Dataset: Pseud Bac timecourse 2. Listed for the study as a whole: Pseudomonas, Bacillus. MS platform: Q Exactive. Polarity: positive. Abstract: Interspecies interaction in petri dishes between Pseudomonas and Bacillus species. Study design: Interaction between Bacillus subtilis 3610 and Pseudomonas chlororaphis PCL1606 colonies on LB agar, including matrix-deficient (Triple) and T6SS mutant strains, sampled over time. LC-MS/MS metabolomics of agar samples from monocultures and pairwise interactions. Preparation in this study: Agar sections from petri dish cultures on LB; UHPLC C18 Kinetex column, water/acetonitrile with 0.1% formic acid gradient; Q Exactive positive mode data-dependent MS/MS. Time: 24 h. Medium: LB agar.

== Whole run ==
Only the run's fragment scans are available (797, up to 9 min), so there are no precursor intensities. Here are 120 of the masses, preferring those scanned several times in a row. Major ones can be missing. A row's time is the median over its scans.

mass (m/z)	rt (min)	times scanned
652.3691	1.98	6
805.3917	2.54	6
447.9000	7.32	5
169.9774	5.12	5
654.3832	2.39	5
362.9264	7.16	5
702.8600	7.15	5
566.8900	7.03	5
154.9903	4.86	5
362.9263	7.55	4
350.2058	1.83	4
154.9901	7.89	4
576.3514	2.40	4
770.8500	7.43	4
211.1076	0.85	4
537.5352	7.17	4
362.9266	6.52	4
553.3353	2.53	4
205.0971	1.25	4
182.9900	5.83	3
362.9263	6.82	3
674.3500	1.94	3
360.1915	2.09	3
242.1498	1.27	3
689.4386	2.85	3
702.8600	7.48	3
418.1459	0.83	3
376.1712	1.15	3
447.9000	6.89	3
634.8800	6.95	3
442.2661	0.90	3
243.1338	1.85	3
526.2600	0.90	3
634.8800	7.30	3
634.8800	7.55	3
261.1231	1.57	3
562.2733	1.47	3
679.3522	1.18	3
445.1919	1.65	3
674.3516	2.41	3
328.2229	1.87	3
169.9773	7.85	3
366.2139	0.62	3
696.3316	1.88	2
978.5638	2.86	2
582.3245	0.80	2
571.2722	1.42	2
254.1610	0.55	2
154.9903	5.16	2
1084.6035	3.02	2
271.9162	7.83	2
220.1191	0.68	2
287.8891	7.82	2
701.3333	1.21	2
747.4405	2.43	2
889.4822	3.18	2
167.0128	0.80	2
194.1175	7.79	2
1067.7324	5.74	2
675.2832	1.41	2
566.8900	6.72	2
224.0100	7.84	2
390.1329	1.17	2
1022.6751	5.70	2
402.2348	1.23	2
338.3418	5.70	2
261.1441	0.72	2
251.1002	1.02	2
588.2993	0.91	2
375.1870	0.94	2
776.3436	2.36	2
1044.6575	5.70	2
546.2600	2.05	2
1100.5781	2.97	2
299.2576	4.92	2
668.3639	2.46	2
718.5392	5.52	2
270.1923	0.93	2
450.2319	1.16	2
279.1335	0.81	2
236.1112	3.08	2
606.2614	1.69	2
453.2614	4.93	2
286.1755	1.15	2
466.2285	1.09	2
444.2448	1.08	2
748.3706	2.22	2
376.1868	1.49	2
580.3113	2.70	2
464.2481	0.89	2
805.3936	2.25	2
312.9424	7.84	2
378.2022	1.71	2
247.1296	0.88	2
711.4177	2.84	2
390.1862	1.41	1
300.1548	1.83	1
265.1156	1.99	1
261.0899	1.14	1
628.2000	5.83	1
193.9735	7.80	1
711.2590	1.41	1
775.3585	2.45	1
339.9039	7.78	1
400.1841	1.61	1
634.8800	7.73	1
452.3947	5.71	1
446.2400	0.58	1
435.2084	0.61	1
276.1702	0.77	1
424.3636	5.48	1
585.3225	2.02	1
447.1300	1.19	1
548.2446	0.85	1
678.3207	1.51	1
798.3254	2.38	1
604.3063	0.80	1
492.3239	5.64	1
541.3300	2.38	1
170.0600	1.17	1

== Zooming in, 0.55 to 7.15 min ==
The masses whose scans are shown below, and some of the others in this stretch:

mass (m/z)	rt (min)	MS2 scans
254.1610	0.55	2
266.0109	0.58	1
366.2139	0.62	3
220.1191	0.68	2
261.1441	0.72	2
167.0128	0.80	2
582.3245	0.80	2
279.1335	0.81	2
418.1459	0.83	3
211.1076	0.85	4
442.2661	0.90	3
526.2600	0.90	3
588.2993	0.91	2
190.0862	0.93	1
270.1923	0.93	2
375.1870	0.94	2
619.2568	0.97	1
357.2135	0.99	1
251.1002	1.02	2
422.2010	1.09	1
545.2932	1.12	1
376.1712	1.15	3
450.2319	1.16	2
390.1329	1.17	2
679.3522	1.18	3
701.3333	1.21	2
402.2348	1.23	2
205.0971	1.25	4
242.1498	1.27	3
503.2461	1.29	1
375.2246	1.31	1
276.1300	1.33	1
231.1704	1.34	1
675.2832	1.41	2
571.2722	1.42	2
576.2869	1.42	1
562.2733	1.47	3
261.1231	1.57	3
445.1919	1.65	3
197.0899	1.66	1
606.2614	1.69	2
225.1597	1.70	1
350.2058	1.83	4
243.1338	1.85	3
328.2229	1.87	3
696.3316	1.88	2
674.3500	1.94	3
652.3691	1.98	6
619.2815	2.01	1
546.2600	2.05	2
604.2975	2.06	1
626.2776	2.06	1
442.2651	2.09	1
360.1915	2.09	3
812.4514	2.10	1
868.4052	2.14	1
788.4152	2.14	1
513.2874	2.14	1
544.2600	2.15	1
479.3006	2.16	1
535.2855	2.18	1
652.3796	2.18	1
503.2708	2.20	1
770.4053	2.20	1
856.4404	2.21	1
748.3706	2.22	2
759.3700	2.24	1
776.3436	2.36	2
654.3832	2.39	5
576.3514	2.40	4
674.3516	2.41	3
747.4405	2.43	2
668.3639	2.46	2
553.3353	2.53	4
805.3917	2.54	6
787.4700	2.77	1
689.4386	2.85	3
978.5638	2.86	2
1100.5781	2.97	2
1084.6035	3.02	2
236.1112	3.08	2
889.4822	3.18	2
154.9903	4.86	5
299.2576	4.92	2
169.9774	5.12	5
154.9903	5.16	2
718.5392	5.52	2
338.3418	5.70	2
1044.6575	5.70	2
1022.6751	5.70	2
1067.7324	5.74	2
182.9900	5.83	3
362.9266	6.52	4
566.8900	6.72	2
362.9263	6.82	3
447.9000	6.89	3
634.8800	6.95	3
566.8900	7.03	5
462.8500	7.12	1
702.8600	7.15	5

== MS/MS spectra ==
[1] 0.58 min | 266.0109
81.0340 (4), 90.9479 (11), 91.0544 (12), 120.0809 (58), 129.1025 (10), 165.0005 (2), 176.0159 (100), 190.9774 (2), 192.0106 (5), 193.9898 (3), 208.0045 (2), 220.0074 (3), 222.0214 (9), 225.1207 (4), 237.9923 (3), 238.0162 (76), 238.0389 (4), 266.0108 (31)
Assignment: Probably not a sample metabolite as such: iron adduct ion, FeC10H12NO4+.

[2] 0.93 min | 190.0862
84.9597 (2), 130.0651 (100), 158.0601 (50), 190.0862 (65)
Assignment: C11H12NO2+; most likely C11H11NO2 as [M+H]+. No structure assigned.
Peaks:
  130.0651 = C9H8N+ loss of C2H4O2
  158.0601 = C10H8NO+ loss of CH4O
  190.0862 = C11H12NO2+ (precursor)

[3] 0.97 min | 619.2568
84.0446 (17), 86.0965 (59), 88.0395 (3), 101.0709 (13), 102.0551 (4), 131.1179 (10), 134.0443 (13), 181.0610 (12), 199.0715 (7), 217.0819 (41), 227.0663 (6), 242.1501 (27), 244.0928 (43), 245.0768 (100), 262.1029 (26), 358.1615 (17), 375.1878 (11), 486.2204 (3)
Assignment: C24H39N6O13+; most likely C24H38N6O13 as [M+H]+. No structure assigned. Class: Carboxylic acids and derivatives.
Structure candidates for C24H38N6O13 [M+H]+, most likely first:
  CC(C)CC(NC(=O)C(CCC(=O)O)NC(=O)C(N)CC(=O)O)C(=O)NC(CCC(N)=O)C(=O)NC(CC(=O)O)C(=O)O (in silico) 16%
  something else 84%
Peaks:
  84.0446 = C4H6NO+
  86.0965 = C5H12N+
  101.0709 = C4H9N2O+
  131.1179 = C6H15N2O+
  134.0443 = C4H8NO4+
  181.0610 = C8H9N2O3+
  199.0715 = C8H11N2O4+
  217.0819 = C8H13N2O5+
  227.0663 = C9H11N2O5+
  242.1501 = C11H20N3O3+
  244.0928 = C9H14N3O5+
  245.0768 = C9H13N2O6+
  262.1029 = C9H16N3O6+
  358.1615 = C15H24N3O7+
  375.1878 = C15H27N4O7+

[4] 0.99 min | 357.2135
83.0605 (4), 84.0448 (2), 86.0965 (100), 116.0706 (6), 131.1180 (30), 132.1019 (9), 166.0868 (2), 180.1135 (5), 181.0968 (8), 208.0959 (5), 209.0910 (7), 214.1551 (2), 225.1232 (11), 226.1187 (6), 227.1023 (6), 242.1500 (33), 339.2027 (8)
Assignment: C16H29N4O5+; most likely C16H28N4O5 as [M+H]+. No structure assigned.
Structure candidates for C16H28N4O5 [M+H]+, most likely first:
  Gln-Pro-Leu, CC(C)CC(NC(=O)C1CCCN1C(=O)C(N)CCC(N)=O)C(=O)O 27%
  Gln-Pro-Ile, CCC(C)C(NC(=O)C1CCCN1C(=O)C(N)CCC(N)=O)C(=O)O 15%
  something else 58%
Peaks:
  86.0965 = C5H12N+
  116.0706 = C5H10NO2+
  131.1180 = C6H15N2O+
  132.1019 = C6H14NO2+
  180.1135 = C9H14N3O+
  181.0968 = C9H13N2O2+
  225.1232 = C11H17N2O3+
  226.1187 = C10H16N3O3+
  227.1023 = C10H15N2O4+
  242.1500 = C11H20N3O3+
  339.2027 = C16H27N4O4+ loss of H2O

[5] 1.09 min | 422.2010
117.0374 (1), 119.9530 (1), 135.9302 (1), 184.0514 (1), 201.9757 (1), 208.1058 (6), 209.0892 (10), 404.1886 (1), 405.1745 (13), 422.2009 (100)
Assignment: The ion is C17H29N5NaO6+.
Peaks:
  184.0514 = C10H6N3O+
  208.1058 = C8H15N3NaO2+
  209.0892 = C8H14N2NaO3+
  405.1745 = C17H26N4NaO6+ loss of NH3
  422.2009 = C17H29N5NaO6+ (precursor)

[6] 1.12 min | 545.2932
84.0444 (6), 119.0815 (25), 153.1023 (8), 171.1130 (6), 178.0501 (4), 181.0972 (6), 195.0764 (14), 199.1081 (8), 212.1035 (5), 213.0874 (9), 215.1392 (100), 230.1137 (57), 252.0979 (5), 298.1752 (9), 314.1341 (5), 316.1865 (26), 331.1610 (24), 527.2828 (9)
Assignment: C23H41N6O9+; most likely C23H40N6O9 as [M+H]+. No structure assigned. Class: Carboxylic acids and derivatives.
Structure candidates for C23H40N6O9 [M+H]+, most likely first:
  CC(C)C(NC(=O)C1CCCN1C(=O)C(NC(=O)C(CCC(N)=O)NC(=O)C(N)C(C)O)C(C)O)C(=O)O (in silico) 22%
  something else 78%
Peaks:
  84.0444 = C4H6NO+
  119.0815 = C4H11N2O2+
  153.1023 = C8H13N2O+
  171.1130 = C8H15N2O2+
  181.0972 = C9H13N2O2+
  195.0764 = C9H11N2O3+
  199.1081 = C9H15N2O3+
  212.1035 = C9H14N3O3+
  213.0874 = C9H13N2O4+
  215.1392 = C10H19N2O3+
  230.1137 = C9H16N3O4+
  252.0979 = C11H14N3O4+
  314.1341 = C13H20N3O6+
  316.1865 = C14H26N3O5+
  331.1610 = C13H23N4O6+
  527.2828 = C23H39N6O8+ loss of H2O

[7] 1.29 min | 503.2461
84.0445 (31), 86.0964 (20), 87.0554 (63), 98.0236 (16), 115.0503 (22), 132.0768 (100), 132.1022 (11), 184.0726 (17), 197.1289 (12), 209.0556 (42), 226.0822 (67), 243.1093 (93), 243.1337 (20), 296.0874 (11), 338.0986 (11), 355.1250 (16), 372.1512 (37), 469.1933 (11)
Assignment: C20H35N6O9+; most likely C20H34N6O9 as [M+H]+. No structure assigned. Class: Polypeptides.
Structure candidates for C20H34N6O9 [M+H]+, most likely first:
  CC(C)CC(NC(=O)C(CCC(=O)O)NC(=O)C(CCC(N)=O)NC(=O)C(N)CC(N)=O)C(=O)O (in silico) 8%
  CCC(C)C(NC(=O)C(CCC(=O)O)NC(=O)C(CCC(N)=O)NC(=O)C(N)CC(N)=O)C(=O)O (in silico) 3%
  something else 89%
Peaks:
  84.0445 = C4H6NO+
  86.0964 = C5H12N+
  87.0554 = C3H7N2O+
  98.0236 = C4H4NO2+
  115.0503 = C4H7N2O2+
  132.0768 = C4H10N3O2+
  132.1022 = C6H14NO2+
  197.1289 = C10H17N2O2+
  209.0556 = C9H9N2O4+
  226.0822 = C9H12N3O4+
  243.1093 = C9H15N4O4+
  243.1337 = C11H19N2O4+
  296.0874 = C12H14N3O6+
  338.0986 = C16H18O8+•
  355.1250 = C14H19N4O7+
  372.1512 = C14H22N5O7+

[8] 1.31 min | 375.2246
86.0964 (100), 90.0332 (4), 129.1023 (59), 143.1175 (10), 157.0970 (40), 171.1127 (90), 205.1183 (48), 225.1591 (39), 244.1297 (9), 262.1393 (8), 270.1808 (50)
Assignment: C16H31N4O6+; most likely C16H30N4O6 as [M+H]+. No structure assigned. Class: Polypeptides.
Structure candidates for C16H30N4O6 [M+H]+, most likely first:
  CCC(C)C(N)C(=O)NCC(=O)NC(C(=O)NC(CO)C(=O)O)C(C)C (in silico) 6%
  CC(C)CC(N)C(=O)NCC(=O)NC(C(=O)NC(CO)C(=O)O)C(C)C (in silico) 5%
  something else 89%
Peaks:
  86.0964 = C5H12N+
  90.0332 = C6H4N+
  129.1023 = C6H13N2O+
  143.1175 = C7H15N2O+
  157.0970 = C7H13N2O2+
  171.1127 = C8H15N2O2+
  205.1183 = C8H17N2O4+
  225.1591 = C12H21N2O2+
  244.1297 = C10H18N3O4+
  262.1393 = C10H20N3O5+
  270.1808 = C13H24N3O3+

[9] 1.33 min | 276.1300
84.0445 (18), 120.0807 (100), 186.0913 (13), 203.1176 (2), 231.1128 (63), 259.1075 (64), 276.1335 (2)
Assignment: Low-mass fragments fit 120.0807 C8H10N+, 84.0445 C4H6NO+. Possible markers: 120.0807 (phenylalanine immonium), 84.0445 (glutamate or glutamine fragment).

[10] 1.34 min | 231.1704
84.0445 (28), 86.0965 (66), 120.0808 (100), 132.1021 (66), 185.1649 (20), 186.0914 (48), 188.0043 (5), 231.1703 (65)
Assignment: C11H23N2O3+; most likely C11H22N2O3 as [M+H]+. No structure assigned. Class: Carboxylic acids and derivatives.
Peaks:
  84.0445 = C4H6NO+
  86.0965 = C5H12N+
  120.0808 = C8H10N+
  132.1021 = C6H14NO2+ loss of C5H9NO
  185.1649 = C10H21N2O+ loss of CH2O2
  231.1703 = C11H23N2O3+ (precursor)

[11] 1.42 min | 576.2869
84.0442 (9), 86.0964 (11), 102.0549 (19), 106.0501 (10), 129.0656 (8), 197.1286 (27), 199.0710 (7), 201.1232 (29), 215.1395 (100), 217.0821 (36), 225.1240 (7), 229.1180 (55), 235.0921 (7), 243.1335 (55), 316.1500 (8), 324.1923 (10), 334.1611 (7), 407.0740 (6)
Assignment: C24H42N5O11+; most likely C24H41N5O11 as [M+H]+. No structure assigned. Class: Polypeptides.
Peaks:
  84.0442 = C4H6NO+
  86.0964 = C5H12N+
  102.0549 = C4H8NO2+
  106.0501 = C3H8NO3+
  129.0656 = C5H9N2O2+
  197.1286 = C10H17N2O2+
  199.0710 = C8H11N2O4+
  201.1232 = C9H17N2O3+
  215.1395 = C10H19N2O3+
  217.0821 = C8H13N2O5+
  225.1240 = C11H17N2O3+
  229.1180 = C10H17N2O4+
  235.0921 = C8H15N2O6+
  243.1335 = C11H19N2O4+
  316.1500 = C13H22N3O6+
  324.1923 = C16H26N3O4+
  334.1611 = C13H24N3O7+

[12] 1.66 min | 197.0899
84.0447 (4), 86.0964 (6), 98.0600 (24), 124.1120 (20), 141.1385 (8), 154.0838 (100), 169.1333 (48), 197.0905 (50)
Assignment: C7H14N2NaO3+; most likely C7H14N2O3 as [M+Na]+. No structure assigned. Class: Carboxylic acids and derivatives.
Structure candidates for C7H14N2O3 [M+Na]+, most likely first:
  CC(C)CC(NC(N)=O)C(=O)O 19%
  2-(carbamoylamino)-3-methylpentanoic acid, CCC(C)C(NC(N)=O)C(=O)O 17%
  something else 64%
Peaks:
  84.0447 = C4H6NO+
  86.0964 = C5H12N+
  98.0600 = C5H8NO+ loss of C2H6NNaO2
  154.0838 = C6H13NNaO2+ loss of HNCO
  197.0905 = C7H14N2NaO3+ (precursor)

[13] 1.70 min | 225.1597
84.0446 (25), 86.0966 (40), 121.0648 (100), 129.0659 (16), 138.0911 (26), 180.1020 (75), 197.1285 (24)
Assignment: The ion is C12H21N2O2+. Class: Phenols.
Peaks:
  84.0446 = C4H6NO+
  86.0966 = C5H12N+
  121.0648 = C8H9O+
  129.0659 = C5H9N2O2+ loss of C7H12
  138.0911 = C8H12NO+ loss of C4H9NO
  180.1020 = C10H14NO2+ loss of C2H7N
  197.1285 = C10H17N2O2+ loss of C2H4

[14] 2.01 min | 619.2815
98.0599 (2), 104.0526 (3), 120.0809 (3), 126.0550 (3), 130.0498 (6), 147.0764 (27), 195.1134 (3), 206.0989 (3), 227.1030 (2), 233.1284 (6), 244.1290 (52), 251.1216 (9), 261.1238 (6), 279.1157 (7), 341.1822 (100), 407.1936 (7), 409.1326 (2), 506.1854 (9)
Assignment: Low-mass fragments fit 147.0764 C5H11N2O3+, 130.0498 C5H8NO3+.

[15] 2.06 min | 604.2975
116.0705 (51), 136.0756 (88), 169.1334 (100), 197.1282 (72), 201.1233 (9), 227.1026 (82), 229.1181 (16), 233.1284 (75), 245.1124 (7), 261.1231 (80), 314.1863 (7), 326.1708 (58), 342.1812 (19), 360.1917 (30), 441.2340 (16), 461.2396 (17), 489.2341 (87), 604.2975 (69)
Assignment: Likely beta-casochemotide-1, CC(C)C(NC(=O)C1CCCN1C(=O)C(N)Cc1ccc(O)cc1)C(=O)NC(CCC(=O)O)C(=O)N1CCCC1C(=O)O or a close isomer (C29H41N5O9, [M+H]+). Class: Polypeptides.
Peaks:
  116.0705 = C5H10NO2+
  136.0756 = C8H10NO+
  169.1334 = C9H17N2O+
  197.1282 = C10H17N2O2+
  201.1233 = C9H17N2O3+
  227.1026 = C10H15N2O4+
  229.1181 = C10H17N2O4+
  233.1284 = C13H17N2O2+
  245.1124 = C10H17N2O5+
  261.1231 = C14H17N2O3+
  314.1863 = C18H24N3O2+
  326.1708 = C15H24N3O5+
  342.1812 = C19H24N3O3+
  360.1917 = C19H26N3O4+
  441.2340 = C20H33N4O7+
  461.2396 = C23H33N4O6+
  489.2341 = C24H33N4O7+
  604.2975 = C29H42N5O9+ (precursor)

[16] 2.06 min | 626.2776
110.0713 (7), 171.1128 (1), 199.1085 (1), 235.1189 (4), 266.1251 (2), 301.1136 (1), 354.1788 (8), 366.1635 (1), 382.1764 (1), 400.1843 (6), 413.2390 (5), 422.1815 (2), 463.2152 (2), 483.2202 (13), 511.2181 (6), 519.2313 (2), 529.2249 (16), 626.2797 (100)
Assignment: Elutes with scan 15, and the two masses fit one molecule, C29H41N5O9, as [M+H]+ there and [M+Na]+ here. So this ion is probably C29H41N5NaO9+.
Peaks:
  110.0713 = C5H8N3+
  171.1128 = C8H15N2O2+
  235.1189 = C11H15N4O2+
  266.1251 = C11H16N5O3+
  301.1136 = C11H17N4O6+
  354.1788 = C18H25N3NaO3+
  366.1635 = C15H25N3NaO6+
  382.1764 = C21H24N3O4+
  400.1843 = C19H27N3NaO5+
  413.2390 = C19H33N4O6+
  463.2152 = C20H32N4NaO7+
  483.2202 = C23H32N4NaO6+
  519.2313 = C24H36N2NaO9+
  626.2797 = C29H41N5NaO9+ (precursor)

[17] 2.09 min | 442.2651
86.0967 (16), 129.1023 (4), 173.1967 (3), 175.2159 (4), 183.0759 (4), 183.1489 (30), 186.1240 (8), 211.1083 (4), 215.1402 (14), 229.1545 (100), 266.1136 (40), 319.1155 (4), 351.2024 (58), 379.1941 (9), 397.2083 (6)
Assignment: Best ion formula, uncertain: C20H36N5O6+.
Peaks:
  86.0967 = C5H12N+
  183.0759 = C8H11N2O3+
  183.1489 = C10H19N2O+
  186.1240 = C8H16N3O2+
  211.1083 = C10H15N2O3+
  229.1545 = C11H21N2O3+
  266.1136 = C12H16N3O4+
  351.2024 = C17H27N4O4+ loss of C3H9NO2
  397.2083 = C18H29N4O6+ loss of C2H7N

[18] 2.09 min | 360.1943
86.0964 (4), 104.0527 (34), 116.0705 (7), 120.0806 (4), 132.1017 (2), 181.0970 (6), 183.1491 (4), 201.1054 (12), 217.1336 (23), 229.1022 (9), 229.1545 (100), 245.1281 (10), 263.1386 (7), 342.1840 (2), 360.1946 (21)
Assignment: Tentatively Met-Pro-Ile, CCC(C)C(NC(=O)C1CCCN1C(=O)C(N)CCSC)C(=O)O or a related isomer (C16H29N3O4S, [M+H]+).
Structure candidates for C16H29N3O4S [M+H]+, most likely first:
  Met-Pro-Ile, CCC(C)C(NC(=O)C1CCCN1C(=O)C(N)CCSC)C(=O)O 14%
  Met-Pro-Leu, CSCCC(N)C(=O)N1CCCC1C(=O)NC(CC(C)C)C(=O)O 14%
  something else 72%
Peaks:
  86.0964 = C5H12N+
  104.0527 = C4H10NS+
  116.0705 = C5H10NO2+
  120.0806 = C8H10N+
  181.0970 = C9H13N2O2+
  201.1054 = C9H17N2OS+
  217.1336 = C13H17N2O+
  229.1545 = C11H21N2O3+
  245.1281 = C14H17N2O2+
  263.1386 = C14H19N2O3+
  360.1946 = C16H30N3O4S+ (precursor)

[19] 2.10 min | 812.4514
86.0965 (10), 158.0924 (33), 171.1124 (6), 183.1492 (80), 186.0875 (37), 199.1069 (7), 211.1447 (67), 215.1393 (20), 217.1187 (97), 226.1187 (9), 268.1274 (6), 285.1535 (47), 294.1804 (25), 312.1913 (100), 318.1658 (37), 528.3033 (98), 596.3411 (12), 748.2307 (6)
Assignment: C36H62N9O12+; most likely C36H61N9O12 as [M+H]+. No structure assigned. Class: Polypeptides.
Peaks:
  86.0965 = C5H12N+
  158.0924 = C6H12N3O2+
  171.1124 = C8H15N2O2+
  183.1492 = C10H19N2O+
  186.0875 = C7H12N3O3+
  199.1069 = C9H15N2O3+
  211.1447 = C11H19N2O2+
  215.1393 = C10H19N2O3+
  217.1187 = C9H17N2O4+
  226.1187 = C10H16N3O3+
  312.1913 = C15H26N3O4+
  318.1658 = C13H24N3O6+

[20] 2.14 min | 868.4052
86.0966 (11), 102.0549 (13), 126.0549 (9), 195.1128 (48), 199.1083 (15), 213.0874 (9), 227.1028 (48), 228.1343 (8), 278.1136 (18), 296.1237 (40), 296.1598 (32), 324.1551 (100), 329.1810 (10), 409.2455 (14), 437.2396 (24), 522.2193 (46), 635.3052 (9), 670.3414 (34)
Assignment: C37H58N9O15+; most likely C37H57N9O15 as [M+H]+. No structure assigned.
Peaks:
  86.0966 = C5H12N+
  102.0549 = C4H8NO2+
  126.0549 = C6H8NO2+
  195.1128 = C10H15N2O2+
  199.1083 = C9H15N2O3+
  213.0874 = C9H13N2O4+
  227.1028 = C10H15N2O4+
  228.1343 = C10H18N3O3+
  278.1136 = C13H16N3O4+
  296.1237 = C13H18N3O5+
  296.1598 = C14H22N3O4+
  324.1551 = C15H22N3O5+

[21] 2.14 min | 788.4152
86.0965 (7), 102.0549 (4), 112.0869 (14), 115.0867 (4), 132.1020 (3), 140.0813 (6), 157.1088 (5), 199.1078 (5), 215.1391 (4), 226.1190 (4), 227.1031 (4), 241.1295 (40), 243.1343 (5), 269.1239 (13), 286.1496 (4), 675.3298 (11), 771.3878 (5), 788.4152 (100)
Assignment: C33H58N9O13+; most likely C33H57N9O13 as [M+H]+. No structure assigned.
Structure candidates for C33H57N9O13 [M+H]+, most likely first:
  CC(C)CC(NC(=O)C(CCC(=O)O)NC(=O)C(CCC(=O)O)NC(=O)C(CC(C)C)NC(=O)C(CCC(=O)O)NC(=O)C(N)CCCN=C(N)N)C(=O)O 19%
  something else 81%
Peaks:
  86.0965 = C5H12N+
  102.0549 = C4H8NO2+
  112.0869 = C5H10N3+
  115.0867 = C5H11N2O+
  132.1020 = C6H14NO2+
  140.0813 = C6H10N3O+
  157.1088 = C6H13N4O+
  199.1078 = C9H15N2O3+
  215.1391 = C10H19N2O3+
  226.1190 = C10H16N3O3+
  241.1295 = C10H17N4O3+
  286.1496 = C10H24NO8+
  675.3298 = C27H47N8O12+
  771.3878 = C33H55N8O13+ loss of NH3
  788.4152 = C33H58N9O13+ (precursor)

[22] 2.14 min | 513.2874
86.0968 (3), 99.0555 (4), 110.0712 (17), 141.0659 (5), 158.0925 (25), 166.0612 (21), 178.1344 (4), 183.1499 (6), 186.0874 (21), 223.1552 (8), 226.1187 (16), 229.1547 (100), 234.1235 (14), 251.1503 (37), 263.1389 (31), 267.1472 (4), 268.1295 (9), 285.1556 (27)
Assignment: Candidate ion formulas, none certain: C28H38FN4O4+, score 0.10. Low-mass fragments fit 158.0925 C6H12N3O2+, 141.0659 C6H9N2O2+, 110.0712 C5H8N3+. Possible markers: 110.0712 (histidine immonium).

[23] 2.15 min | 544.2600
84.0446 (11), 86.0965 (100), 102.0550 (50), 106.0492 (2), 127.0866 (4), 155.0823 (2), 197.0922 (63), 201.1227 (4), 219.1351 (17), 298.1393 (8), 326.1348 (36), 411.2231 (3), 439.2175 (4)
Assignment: C23H38N5O10+; most likely C23H37N5O10 as [M+H]+. No structure assigned.
Peaks:
  84.0446 = C4H6NO+
  86.0965 = C5H12N+
  102.0550 = C4H8NO2+
  197.0922 = C9H13N2O3+
  201.1227 = C9H17N2O3+
  298.1393 = C13H20N3O5+
  326.1348 = C14H20N3O6+

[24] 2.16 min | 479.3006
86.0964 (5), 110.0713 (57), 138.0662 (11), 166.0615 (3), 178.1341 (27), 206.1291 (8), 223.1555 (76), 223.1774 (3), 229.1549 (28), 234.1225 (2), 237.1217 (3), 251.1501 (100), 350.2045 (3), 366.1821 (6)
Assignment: Low-mass fragments fit 138.0662 C6H8N3O+, 110.0713 C5H8N3+, 86.0964 C5H12N+. Possible markers: 110.0713 (histidine immonium).

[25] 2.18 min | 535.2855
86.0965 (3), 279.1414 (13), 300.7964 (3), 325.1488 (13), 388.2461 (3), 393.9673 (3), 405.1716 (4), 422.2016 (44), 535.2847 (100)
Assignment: C23H40N6NaO7+; most likely C23H40N6O7 as [M+Na]+. No structure assigned. A better scan would help confirm this.
Peaks:
  86.0965 = C5H12N+
  279.1414 = C8H19N6O5+
  325.1488 = C12H22N4NaO5+
  422.2016 = C17H29N5NaO6+
  535.2847 = C23H40N6NaO7+ (precursor)

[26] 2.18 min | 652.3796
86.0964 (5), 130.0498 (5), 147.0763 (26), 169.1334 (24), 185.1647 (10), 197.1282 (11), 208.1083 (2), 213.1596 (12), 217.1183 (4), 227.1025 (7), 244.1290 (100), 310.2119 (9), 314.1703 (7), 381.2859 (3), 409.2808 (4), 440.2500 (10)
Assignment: Candidate ion formulas, none certain: C33H54N3O10+, score 0.21. Low-mass fragments fit 169.1334 C9H17N2O+, 147.0763 C5H11N2O3+, 130.0498 C5H8NO3+.

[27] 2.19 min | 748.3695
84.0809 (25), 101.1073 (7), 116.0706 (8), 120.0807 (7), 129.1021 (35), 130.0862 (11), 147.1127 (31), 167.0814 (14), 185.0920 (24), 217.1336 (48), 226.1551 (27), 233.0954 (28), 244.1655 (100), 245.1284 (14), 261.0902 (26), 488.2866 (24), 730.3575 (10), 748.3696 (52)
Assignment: Likely CSCCC(NC(=O)C(N)CCC(=O)O)C(=O)N1CCCC1C(=O)NC(Cc1ccccc1)C(=O)N1CCCC1C(=O)NC(CCCCN)C(=O)O or a close isomer (C35H53N7O9S, [M+H]+). Class: Polypeptides.
Peaks:
  84.0809 = C5H10N+
  101.1073 = C5H13N2+
  116.0706 = C5H10NO2+
  120.0807 = C8H10N+
  129.1021 = C6H13N2O+
  130.0862 = C6H12NO2+
  147.1127 = C6H15N2O2+
  167.0814 = C8H11N2O2+
  185.0920 = C8H13N2O3+
  217.1336 = C13H17N2O+
  226.1551 = C11H20N3O2+
  244.1655 = C11H22N3O3+
  245.1284 = C14H17N2O2+
  730.3575 = C35H52N7O8S+ loss of H2O
  748.3696 = C35H54N7O9S+ (precursor)

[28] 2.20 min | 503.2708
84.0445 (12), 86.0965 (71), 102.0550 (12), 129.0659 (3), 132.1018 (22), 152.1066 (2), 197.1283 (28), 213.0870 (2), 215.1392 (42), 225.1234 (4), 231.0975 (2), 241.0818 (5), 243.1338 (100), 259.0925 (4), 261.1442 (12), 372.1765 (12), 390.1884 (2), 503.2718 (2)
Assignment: Tentatively CC(C)CC(N)C(=O)NC(CCC(=O)O)C(=O)NC(CCC(=O)O)C(=O)NC(CC(C)C)C(=O)O or a related isomer (C22H38N4O9, [M+H]+). Class: Polypeptides.
Structure candidates for C22H38N4O9 [M+H]+, most likely first:
  CC(C)CC(N)C(=O)NC(CCC(=O)O)C(=O)NC(CCC(=O)O)C(=O)NC(CC(C)C)C(=O)O 34%
  something else 66%
Peaks:
  84.0445 = C4H6NO+
  86.0965 = C5H12N+
  102.0550 = C4H8NO2+
  132.1018 = C6H14NO2+
  197.1283 = C10H17N2O2+
  215.1392 = C10H19N2O3+
  241.0818 = C10H13N2O5+
  243.1338 = C11H19N2O4+
  259.0925 = C10H15N2O6+
  261.1442 = C11H21N2O5+
  372.1765 = C16H26N3O7+
  503.2718 = C22H39N4O9+ (precursor)

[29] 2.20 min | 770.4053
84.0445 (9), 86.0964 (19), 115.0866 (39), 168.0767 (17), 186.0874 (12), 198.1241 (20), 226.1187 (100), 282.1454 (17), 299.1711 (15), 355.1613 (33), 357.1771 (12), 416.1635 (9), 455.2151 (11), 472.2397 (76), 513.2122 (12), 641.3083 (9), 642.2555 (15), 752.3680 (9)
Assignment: Best ion formula, uncertain: C33H56N9O12+. This ion alone may not settle the call.
Peaks:
  84.0445 = C4H6NO+
  86.0964 = C5H12N+
  115.0866 = C5H11N2O+
  168.0767 = C7H10N3O2+
  186.0874 = C7H12N3O3+
  198.1241 = C9H16N3O2+
  226.1187 = C10H16N3O3+
  355.1613 = C15H23N4O6+
  357.1771 = C15H25N4O6+
  513.2122 = C15H31N9O11+•

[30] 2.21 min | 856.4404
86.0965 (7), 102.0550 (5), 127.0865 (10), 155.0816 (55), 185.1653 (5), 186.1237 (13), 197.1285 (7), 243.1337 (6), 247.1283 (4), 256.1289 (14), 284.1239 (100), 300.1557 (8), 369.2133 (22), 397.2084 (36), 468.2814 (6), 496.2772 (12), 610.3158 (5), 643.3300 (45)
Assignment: C37H62N9O14+; most likely C37H61N9O14 as [M+H]+. No structure assigned. Class: Carboxylic acids and derivatives.
Peaks:
  86.0965 = C5H12N+
  102.0550 = C4H8NO2+
  127.0865 = C6H11N2O+
  155.0816 = C7H11N2O2+
  185.1653 = C10H21N2O+
  186.1237 = C8H16N3O2+
  197.1285 = C10H17N2O2+
  243.1337 = C11H19N2O4+
  247.1283 = C10H19N2O5+
  256.1289 = C11H18N3O4+
  284.1239 = C12H18N3O5+
  300.1557 = C13H22N3O5+
  369.2133 = C17H29N4O5+
  610.3158 = C22H44N9O11+
  643.3300 = C28H47N6O11+

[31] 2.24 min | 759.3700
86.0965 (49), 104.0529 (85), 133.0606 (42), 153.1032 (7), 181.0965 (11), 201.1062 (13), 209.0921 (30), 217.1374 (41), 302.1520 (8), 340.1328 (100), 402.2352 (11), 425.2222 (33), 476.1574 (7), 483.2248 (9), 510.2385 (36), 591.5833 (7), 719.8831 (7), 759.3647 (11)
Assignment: Best ion formula, uncertain: C32H55N8O11S+.
Structure candidates for C32H54N8O11S [M+H]+, most likely first:
  CSCCC(NC(=O)C1CCCN1C(=O)C(N)CCC(=O)O)C(=O)NC(CC(C)C)C(=O)NCC(=O)NC(C(=O)NC(CC(N)=O)C(=O)O)C(C)C (in silico) 16%
  something else 84%
Peaks:
  86.0965 = C5H12N+
  104.0529 = C4H10NS+
  133.0606 = C4H9N2O3+
  153.1032 = C8H13N2O+
  181.0965 = C9H13N2O2+
  217.1374 = C10H21N2OS+
  402.2352 = C17H32N5O6+
  425.2222 = C20H33N4O4S+
  759.3647 = C32H55N8O11S+ (precursor)

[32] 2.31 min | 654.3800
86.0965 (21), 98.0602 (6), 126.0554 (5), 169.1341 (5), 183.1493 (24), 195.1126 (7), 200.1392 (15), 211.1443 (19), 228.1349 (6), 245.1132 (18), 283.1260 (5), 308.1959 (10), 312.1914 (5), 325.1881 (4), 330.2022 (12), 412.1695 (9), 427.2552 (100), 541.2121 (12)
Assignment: C30H52N7O9+; most likely C30H51N7O9 as [M+H]+. No structure assigned. Class: Polypeptides.
Structure candidates for C30H51N7O9 [M+H]+, most likely first:
  CCC(C)C(NC(=O)C(N)CC(N)=O)C(=O)N1CCCC1C(=O)N1CCCC1C(=O)NC(CC(C)C)C(=O)NC(C(=O)O)C(C)O 52%
  CC(C)CC(NC(=O)C1CCCN1C(=O)C1CCCN1C(=O)C(CC(C)C)NC(=O)C(N)CC(N)=O)C(=O)NC(C(=O)O)C(C)O 6%
  CCC(C)C(NC(=O)C1CCCN1C(=O)C1CCCN1C(=O)C(NC(=O)C(N)CC(N)=O)C(C)CC)C(=O)NC(C(=O)O)C(C)O (in silico) 3%
  something else 39%
Peaks:
  86.0965 = C5H12N+
  98.0602 = C5H8NO+
  126.0554 = C6H8NO2+
  169.1341 = C9H17N2O+
  183.1493 = C10H19N2O+
  195.1126 = C10H15N2O2+
  200.1392 = C9H18N3O2+
  211.1443 = C11H19N2O2+
  228.1349 = C10H18N3O3+
  245.1132 = C10H17N2O5+
  312.1914 = C15H26N3O4+
  330.2022 = C15H28N3O5+
  427.2552 = C20H35N4O6+

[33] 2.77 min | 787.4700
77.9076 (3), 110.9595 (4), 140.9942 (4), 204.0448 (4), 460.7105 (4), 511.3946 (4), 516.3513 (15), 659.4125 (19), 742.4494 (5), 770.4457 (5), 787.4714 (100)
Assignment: C37H64N8NaO9+; most likely C37H64N8O9 as [M+Na]+. No structure assigned. This ion alone may not settle the call.
Peaks:
  742.4494 = C36H61N7NaO8+ loss of CH3NO
  787.4714 = C37H64N8NaO9+ (precursor)

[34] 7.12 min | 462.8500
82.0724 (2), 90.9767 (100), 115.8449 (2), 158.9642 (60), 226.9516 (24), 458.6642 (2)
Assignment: Probably not a sample metabolite as such: salt cluster ion, C4H8O10Cl2Na6K+.

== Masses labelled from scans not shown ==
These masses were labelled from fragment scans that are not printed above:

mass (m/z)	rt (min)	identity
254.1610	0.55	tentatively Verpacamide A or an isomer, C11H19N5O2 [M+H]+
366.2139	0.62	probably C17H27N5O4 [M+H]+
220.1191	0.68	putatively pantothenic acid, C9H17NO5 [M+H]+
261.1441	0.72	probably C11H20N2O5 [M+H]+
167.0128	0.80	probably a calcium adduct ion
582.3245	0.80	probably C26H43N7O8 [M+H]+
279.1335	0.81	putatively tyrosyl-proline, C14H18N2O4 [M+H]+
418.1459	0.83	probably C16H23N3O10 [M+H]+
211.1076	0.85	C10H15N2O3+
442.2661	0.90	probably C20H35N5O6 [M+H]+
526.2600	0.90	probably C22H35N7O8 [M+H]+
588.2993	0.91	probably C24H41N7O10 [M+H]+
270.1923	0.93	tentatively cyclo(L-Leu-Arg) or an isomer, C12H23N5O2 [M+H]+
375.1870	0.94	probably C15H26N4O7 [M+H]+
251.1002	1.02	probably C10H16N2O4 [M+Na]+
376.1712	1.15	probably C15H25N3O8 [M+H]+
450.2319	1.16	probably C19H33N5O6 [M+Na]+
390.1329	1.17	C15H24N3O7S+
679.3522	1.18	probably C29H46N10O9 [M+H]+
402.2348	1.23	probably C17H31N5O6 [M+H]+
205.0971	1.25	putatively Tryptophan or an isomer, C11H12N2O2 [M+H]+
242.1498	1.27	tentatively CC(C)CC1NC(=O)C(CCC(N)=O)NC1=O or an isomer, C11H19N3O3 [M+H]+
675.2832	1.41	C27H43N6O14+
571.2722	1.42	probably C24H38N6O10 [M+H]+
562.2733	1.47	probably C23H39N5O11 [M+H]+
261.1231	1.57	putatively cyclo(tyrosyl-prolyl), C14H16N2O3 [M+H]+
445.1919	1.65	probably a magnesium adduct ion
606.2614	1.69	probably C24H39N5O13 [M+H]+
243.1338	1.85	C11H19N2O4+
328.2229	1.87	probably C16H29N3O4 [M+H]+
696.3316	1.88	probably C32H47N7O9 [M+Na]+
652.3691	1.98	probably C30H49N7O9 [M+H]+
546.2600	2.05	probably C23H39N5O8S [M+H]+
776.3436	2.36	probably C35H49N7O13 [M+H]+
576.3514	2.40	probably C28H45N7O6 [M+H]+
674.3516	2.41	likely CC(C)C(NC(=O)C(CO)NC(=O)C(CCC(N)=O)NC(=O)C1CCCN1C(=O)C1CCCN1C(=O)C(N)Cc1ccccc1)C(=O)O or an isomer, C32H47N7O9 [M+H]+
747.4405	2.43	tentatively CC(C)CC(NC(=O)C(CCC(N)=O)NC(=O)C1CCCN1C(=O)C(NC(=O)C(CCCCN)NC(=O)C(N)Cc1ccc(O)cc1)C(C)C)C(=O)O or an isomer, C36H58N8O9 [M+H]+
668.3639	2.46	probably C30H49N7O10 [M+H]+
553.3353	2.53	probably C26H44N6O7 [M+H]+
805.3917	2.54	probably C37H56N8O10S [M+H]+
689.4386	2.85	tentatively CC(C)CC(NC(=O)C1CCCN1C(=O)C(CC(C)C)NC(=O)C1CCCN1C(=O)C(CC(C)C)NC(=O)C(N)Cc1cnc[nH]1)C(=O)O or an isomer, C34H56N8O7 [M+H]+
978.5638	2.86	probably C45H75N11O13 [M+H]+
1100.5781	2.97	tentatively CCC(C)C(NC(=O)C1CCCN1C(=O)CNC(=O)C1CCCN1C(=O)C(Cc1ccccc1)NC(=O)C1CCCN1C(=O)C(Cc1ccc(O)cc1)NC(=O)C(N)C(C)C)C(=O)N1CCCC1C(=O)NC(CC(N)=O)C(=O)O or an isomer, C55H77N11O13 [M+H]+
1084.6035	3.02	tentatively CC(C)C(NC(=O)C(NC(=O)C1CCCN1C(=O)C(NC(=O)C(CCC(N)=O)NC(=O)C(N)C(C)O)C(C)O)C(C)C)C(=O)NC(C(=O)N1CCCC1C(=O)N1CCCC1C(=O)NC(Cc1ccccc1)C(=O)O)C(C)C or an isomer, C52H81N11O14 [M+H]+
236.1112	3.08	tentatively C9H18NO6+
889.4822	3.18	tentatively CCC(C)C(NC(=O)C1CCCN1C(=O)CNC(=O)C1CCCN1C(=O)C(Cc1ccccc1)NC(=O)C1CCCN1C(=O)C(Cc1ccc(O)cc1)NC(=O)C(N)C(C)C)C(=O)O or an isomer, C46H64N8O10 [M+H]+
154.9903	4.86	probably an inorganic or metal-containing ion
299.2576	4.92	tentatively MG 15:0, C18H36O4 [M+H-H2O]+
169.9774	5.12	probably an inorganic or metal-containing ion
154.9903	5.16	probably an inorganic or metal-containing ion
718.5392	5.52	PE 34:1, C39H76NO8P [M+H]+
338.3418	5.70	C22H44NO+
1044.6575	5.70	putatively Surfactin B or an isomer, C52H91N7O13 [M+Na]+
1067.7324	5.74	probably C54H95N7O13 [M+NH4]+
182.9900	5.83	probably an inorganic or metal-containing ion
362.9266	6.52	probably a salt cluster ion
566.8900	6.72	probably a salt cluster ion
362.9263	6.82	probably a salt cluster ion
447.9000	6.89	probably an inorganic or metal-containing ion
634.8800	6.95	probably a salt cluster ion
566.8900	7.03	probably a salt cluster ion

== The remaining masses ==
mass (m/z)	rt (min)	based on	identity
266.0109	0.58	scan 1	probably an iron adduct ion
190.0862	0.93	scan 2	probably C11H11NO2 [M+H]+
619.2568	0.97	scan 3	probably C24H38N6O13 [M+H]+
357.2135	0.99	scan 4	probably C16H28N4O5 [M+H]+
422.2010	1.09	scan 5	C17H29N5NaO6+
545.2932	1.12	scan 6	probably C23H40N6O9 [M+H]+
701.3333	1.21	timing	probably [M+Na]+ of the molecule that gives 679.3522 (C29H46N10O9)
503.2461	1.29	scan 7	probably C20H34N6O9 [M+H]+
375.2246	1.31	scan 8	probably C16H30N4O6 [M+H]+
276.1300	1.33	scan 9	unknown
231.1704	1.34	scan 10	probably C11H22N2O3 [M+H]+
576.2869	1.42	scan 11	probably C24H41N5O11 [M+H]+
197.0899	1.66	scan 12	probably C7H14N2O3 [M+Na]+
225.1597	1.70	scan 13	C12H21N2O2+
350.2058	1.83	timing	probably [M+Na]+ of the molecule that gives 328.2229 (C16H29N3O4)
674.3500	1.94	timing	probably [M+Na]+ of the molecule that gives 652.3691 (C30H49N7O9)
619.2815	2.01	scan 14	unknown
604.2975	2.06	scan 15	likely beta-casochemotide-1 or an isomer, C29H41N5O9 [M+H]+
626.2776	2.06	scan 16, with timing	probably [M+Na]+ of the molecule that gives 604.2975 (likely beta-casochemotide-1 or an isomer)
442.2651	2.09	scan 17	tentatively C20H36N5O6+
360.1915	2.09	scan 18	tentatively Met-Pro-Ile or an isomer, C16H29N3O4S [M+H]+
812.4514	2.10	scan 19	probably C36H61N9O12 [M+H]+
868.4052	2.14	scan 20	probably C37H57N9O15 [M+H]+
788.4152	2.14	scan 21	probably C33H57N9O13 [M+H]+
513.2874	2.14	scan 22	unknown
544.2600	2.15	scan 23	probably C23H37N5O10 [M+H]+
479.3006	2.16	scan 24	unknown
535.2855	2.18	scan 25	probably C23H40N6O7 [M+Na]+
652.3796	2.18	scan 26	unknown
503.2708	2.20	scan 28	tentatively CC(C)CC(N)C(=O)NC(CCC(=O)O)C(=O)NC(CCC(=O)O)C(=O)NC(CC(C)C)C(=O)O or an isomer, C22H38N4O9 [M+H]+
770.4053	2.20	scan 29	tentatively C33H56N9O12+
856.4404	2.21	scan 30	probably C37H61N9O14 [M+H]+
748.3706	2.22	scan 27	likely CSCCC(NC(=O)C(N)CCC(=O)O)C(=O)N1CCCC1C(=O)NC(Cc1ccccc1)C(=O)N1CCCC1C(=O)NC(CCCCN)C(=O)O or an isomer, C35H53N7O9S [M+H]+
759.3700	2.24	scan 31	tentatively C32H55N8O11S+
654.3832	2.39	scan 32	probably C30H51N7O9 [M+H]+
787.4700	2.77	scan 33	probably C37H64N8O9 [M+Na]+
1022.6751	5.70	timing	probably [M+H]+ of the molecule that gives 1044.6575 (putatively Surfactin B or an isomer)
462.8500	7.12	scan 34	probably a salt cluster ion
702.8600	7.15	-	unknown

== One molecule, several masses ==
- At 1.18 min, 2 masses probably come from one molecule, C29H46N10O9: 679.3522 [M+H]+ and 701.3333 [M+Na]+.
- At 1.87 min, 2 masses probably come from one molecule, C16H29N3O4: 328.2229 [M+H]+ and 350.2058 [M+Na]+.
- At 1.98 min, 2 masses probably come from one molecule, C30H49N7O9: 652.3691 [M+H]+ and 674.3500 [M+Na]+.
- At 2.06 min, 2 masses probably come from one molecule, likely beta-casochemotide-1 or an isomer (C29H41N5O9): 604.2975 [M+H]+ and 626.2776 [M+Na]+.
- At 5.70 min, 2 masses probably come from one molecule, putatively Surfactin B or an isomer (C52H91N7O13): 1044.6575 [M+Na]+ and 1022.6751 [M+H]+.